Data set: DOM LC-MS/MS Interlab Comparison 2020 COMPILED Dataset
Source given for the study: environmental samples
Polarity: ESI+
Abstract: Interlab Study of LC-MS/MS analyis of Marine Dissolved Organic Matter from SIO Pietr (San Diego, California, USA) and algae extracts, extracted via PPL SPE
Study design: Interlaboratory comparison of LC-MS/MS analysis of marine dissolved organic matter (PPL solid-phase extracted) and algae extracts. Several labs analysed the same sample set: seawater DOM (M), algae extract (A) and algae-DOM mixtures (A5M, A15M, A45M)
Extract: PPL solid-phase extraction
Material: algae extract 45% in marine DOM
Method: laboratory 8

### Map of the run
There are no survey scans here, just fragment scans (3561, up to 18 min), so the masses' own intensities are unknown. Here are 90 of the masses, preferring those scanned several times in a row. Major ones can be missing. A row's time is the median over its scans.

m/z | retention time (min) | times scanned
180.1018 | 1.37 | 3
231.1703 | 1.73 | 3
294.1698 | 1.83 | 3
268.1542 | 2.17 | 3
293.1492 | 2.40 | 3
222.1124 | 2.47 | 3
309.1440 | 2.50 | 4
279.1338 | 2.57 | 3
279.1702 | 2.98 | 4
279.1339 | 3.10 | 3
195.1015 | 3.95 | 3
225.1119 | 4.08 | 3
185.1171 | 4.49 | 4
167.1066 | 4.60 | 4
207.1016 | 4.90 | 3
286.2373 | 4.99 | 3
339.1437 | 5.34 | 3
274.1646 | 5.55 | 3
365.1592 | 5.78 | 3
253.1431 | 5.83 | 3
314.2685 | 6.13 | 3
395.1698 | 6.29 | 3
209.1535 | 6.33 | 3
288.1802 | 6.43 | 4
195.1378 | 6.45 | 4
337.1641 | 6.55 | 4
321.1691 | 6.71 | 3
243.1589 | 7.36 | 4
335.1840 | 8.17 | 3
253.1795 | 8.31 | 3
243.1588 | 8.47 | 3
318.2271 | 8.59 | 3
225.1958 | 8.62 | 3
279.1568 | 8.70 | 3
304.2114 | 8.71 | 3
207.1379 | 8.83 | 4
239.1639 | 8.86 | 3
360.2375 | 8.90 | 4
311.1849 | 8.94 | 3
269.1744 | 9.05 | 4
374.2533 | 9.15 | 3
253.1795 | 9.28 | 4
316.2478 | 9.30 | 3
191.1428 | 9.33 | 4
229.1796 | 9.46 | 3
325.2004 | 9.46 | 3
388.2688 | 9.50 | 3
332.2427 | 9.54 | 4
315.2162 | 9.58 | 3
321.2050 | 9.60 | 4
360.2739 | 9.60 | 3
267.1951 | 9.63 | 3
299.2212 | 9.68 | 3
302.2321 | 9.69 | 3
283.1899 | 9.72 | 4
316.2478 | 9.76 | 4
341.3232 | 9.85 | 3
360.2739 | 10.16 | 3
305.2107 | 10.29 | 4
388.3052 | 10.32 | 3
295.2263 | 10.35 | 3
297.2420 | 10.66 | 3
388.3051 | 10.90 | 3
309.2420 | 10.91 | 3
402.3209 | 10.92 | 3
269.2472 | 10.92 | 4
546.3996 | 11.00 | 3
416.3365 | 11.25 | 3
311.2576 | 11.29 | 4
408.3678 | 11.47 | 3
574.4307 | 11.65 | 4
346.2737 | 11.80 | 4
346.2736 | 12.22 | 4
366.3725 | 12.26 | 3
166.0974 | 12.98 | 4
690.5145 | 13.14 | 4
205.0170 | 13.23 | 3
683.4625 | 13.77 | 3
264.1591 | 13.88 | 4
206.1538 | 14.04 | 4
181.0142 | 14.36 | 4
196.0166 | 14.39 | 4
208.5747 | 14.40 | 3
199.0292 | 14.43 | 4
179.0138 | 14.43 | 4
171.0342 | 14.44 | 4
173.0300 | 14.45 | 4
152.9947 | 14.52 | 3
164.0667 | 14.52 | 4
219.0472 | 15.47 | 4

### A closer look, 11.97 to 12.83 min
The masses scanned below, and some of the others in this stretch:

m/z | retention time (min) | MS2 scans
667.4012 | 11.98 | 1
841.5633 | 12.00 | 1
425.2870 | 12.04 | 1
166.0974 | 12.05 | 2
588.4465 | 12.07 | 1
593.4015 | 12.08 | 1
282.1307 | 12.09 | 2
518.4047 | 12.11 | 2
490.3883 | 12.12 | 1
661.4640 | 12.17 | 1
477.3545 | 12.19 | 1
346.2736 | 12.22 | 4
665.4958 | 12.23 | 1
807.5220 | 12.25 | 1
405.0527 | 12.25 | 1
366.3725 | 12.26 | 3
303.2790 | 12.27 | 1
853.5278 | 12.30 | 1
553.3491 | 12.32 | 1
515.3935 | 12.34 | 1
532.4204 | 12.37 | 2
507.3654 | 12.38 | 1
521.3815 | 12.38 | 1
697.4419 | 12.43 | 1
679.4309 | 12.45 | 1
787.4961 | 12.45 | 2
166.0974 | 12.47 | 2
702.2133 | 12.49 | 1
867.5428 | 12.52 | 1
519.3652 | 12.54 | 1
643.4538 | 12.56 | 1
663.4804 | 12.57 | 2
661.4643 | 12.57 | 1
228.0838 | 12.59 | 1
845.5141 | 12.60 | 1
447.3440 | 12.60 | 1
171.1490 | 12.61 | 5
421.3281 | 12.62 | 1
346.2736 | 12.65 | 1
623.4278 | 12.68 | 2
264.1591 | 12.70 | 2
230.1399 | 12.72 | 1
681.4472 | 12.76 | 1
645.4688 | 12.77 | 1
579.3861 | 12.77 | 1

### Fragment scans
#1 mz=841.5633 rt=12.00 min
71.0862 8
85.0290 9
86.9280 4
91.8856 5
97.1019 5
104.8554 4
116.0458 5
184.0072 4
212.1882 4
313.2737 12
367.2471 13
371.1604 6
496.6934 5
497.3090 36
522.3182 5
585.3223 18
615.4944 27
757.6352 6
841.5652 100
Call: Ion C44H82NaO13+, likely [M+Na]+ of C44H82O13; structure open. This scan alone may not settle the call. Estimated probability 0.77.
Peak assignments: 841.5652 C44H82NaO13+ precursor; 522.3182 C27H47NaO8+•; 497.3090 C25H46NaO8+; 367.2471 C19H36NaO5+; 313.2737 C19H37O3+; 97.1019 C7H13+; 85.0290 C4H5O2+; 71.0862 C5H11+

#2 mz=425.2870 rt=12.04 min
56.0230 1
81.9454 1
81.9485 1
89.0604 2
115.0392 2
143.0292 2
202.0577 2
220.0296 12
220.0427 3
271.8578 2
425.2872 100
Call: Ion formula C22H42NaO6+; adduct and structure open. This scan alone may not settle the call.

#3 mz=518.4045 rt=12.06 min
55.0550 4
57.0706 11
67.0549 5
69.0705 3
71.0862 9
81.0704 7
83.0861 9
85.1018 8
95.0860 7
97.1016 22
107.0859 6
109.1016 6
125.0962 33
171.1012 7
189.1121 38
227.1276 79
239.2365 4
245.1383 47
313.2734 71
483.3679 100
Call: Tentative composition C28H56NO7+.
Peak assignments: 483.3679 C28H51O6+; 313.2734 C19H37O3+; 245.1383 C12H21O5+; 227.1276 C12H19O4+; 189.1121 C9H17O4+; 171.1012 C9H15O3+; 125.0962 C8H13O+; 109.1016 C8H13+; 107.0859 C8H11+; 97.1016 C7H13+; 95.0860 C7H11+; 85.1018 C6H13+; 83.0861 C6H11+; 81.0704 C6H9+; 71.0862 C5H11+; 67.0549 C5H7+; 57.0706 C4H9+

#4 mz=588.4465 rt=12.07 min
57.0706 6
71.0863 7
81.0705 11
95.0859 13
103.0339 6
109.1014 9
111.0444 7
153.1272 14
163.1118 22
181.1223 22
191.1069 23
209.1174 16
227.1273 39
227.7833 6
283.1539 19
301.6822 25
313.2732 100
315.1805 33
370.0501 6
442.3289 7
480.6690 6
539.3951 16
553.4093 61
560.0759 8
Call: Ion formula C32H62NO8+; adduct and structure open. Estimated probability 1.00.
Peak assignments: 553.4093 C32H57O7+; 539.3951 C31H55O7+; 315.1805 C16H27O6+; 283.1539 C15H23O5+; 227.1273 C12H19O4+; 209.1174 C12H17O3+; 191.1069 C12H15O2+; 181.1223 C11H17O2+; 163.1118 C11H15O+; 153.1272 C10H17O+; 111.0444 C6H7O2+; 109.1014 C8H13+; 95.0859 C7H11+; 81.0705 C6H9+; 71.0863 C5H11+; 57.0706 C4H9+

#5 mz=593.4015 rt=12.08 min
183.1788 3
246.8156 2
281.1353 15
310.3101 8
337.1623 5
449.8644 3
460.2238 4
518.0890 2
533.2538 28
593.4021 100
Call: Ion formula C32H58NaO8+; adduct and structure open. This ion alone may not settle the call.

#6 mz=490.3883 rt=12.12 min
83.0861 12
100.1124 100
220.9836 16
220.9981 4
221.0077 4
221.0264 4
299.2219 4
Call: Ion C30H52NO4+, likely [M+H]+ of C30H51NO4; structure open. Estimated probability 0.83.
Peak assignments: 100.1124 C6H14N+; 83.0861 C6H11+

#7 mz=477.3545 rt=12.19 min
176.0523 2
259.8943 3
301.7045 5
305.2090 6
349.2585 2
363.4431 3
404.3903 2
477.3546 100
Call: Tentative composition C27H50NaO5+. This ion alone may not settle the call.

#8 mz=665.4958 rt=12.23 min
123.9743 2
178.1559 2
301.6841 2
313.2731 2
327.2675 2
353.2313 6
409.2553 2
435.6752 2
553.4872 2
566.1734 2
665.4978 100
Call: Tentative composition C37H70NaO8+. This scan alone may not settle the call.

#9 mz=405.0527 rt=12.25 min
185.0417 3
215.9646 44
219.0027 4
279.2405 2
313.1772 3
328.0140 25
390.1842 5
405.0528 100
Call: No annotation.

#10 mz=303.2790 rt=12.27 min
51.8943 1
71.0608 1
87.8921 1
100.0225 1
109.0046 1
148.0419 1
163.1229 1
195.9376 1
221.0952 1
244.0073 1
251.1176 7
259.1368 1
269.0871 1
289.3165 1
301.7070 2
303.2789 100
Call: Low-mass fragments fit 163.1229 C10H15N2+, 71.0608 C3H7N2+.

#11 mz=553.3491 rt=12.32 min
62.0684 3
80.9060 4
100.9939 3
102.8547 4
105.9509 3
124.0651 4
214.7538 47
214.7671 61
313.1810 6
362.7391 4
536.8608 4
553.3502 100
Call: Ion formula C29H54KO7+; adduct and structure open. This ion alone may not settle the call.

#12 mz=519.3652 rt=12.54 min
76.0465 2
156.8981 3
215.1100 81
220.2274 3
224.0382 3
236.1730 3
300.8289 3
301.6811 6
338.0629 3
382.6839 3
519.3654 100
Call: Tentative composition C29H52NaO6+. This ion alone may not settle the call.

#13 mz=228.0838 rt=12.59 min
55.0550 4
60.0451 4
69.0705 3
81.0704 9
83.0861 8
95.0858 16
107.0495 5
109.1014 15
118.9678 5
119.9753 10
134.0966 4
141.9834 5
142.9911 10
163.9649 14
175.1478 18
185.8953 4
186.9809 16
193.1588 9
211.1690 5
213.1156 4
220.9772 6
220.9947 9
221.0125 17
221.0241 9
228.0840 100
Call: Unassigned.

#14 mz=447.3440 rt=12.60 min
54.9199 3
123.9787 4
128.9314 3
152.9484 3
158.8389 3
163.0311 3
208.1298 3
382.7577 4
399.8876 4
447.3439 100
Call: Ion formula C26H48NaO4+; adduct and structure open. This ion alone may not settle the call.

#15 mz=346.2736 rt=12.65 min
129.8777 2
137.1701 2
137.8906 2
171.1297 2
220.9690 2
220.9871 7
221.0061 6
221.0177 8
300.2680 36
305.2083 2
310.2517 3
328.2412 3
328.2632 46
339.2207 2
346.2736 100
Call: Neutral losses: H2O to 328.2632, CH2O2 to 300.2680.

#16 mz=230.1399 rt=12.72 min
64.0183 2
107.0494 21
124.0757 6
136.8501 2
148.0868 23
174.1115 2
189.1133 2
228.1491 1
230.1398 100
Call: Low-mass fragments fit 148.0868 C8H10N3+, 124.0757 C7H10NO+.

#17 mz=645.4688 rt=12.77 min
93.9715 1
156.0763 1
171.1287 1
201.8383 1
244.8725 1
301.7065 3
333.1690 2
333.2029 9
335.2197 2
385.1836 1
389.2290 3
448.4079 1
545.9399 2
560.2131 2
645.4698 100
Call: Tentative composition C37H66NaO7+. This ion alone may not settle the call.

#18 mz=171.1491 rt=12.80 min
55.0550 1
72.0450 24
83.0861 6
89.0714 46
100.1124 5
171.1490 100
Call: Ion C9H19N2O+, likely [M+H]+ of C9H18N2O; structure open. Estimated probability 0.90.
Structure candidates for C9H18N2O [M+H]+, most likely first: 3-Cyclohexyl-1,1-dimethylurea, CN(C)C(=O)NC1CCCCC1: 0.28; none of these: 0.72
Peak assignments: 171.1490 C9H19N2O+ precursor; 100.1124 C6H14N+; 89.0714 C3H9N2O+; 83.0861 C6H11+; 72.0450 C3H6NO+

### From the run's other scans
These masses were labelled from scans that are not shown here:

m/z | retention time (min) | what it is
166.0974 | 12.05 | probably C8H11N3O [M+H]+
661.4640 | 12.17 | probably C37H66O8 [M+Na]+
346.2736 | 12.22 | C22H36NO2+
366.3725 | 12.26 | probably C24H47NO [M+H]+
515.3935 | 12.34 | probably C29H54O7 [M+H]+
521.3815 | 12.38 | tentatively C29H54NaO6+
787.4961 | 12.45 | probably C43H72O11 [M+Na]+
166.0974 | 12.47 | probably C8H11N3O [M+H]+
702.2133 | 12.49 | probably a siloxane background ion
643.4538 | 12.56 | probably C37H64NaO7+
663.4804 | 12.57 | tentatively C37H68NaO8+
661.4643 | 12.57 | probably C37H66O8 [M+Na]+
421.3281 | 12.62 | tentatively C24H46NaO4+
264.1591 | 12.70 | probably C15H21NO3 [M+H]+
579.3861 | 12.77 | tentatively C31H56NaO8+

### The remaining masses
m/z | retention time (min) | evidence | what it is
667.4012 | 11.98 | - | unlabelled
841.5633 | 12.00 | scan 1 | probably C44H82O13 [M+Na]+
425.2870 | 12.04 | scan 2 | probably C22H42NaO6+
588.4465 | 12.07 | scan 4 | C32H62NO8+
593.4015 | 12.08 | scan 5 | probably C32H58NaO8+
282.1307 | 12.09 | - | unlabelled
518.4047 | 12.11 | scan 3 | tentatively C28H56NO7+
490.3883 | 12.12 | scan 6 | probably C30H51NO4 [M+H]+
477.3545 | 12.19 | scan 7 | tentatively C27H50NaO5+
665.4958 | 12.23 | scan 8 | tentatively C37H70NaO8+
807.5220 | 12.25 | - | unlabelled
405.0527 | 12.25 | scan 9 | unlabelled
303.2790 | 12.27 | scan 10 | unlabelled
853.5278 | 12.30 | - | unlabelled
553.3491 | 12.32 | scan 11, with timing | probably [M+K]+ of the molecule that gives 515.3935 (C29H54O7)
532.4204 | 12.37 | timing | probably [M+NH4]+ of the molecule that gives 515.3935 (C29H54O7)
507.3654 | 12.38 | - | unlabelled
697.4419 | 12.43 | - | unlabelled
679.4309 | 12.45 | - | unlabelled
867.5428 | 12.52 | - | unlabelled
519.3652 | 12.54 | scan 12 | tentatively C29H52NaO6+
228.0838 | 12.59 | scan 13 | unlabelled
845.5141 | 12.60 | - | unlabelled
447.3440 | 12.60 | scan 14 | probably C26H48NaO4+
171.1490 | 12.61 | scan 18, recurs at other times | probably C9H18N2O [M+H]+ (perhaps background, or a peak's tail)
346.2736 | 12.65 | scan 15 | unlabelled
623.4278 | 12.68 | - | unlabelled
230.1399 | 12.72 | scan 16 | unlabelled
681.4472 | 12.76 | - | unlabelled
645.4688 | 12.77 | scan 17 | tentatively C37H66NaO7+

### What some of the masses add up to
- At 12.34 min, 3 masses probably come from one molecule, C29H54O7: 515.3935 [M+H]+, 532.4204 [M+NH4]+ and 553.3491 [M+K]+.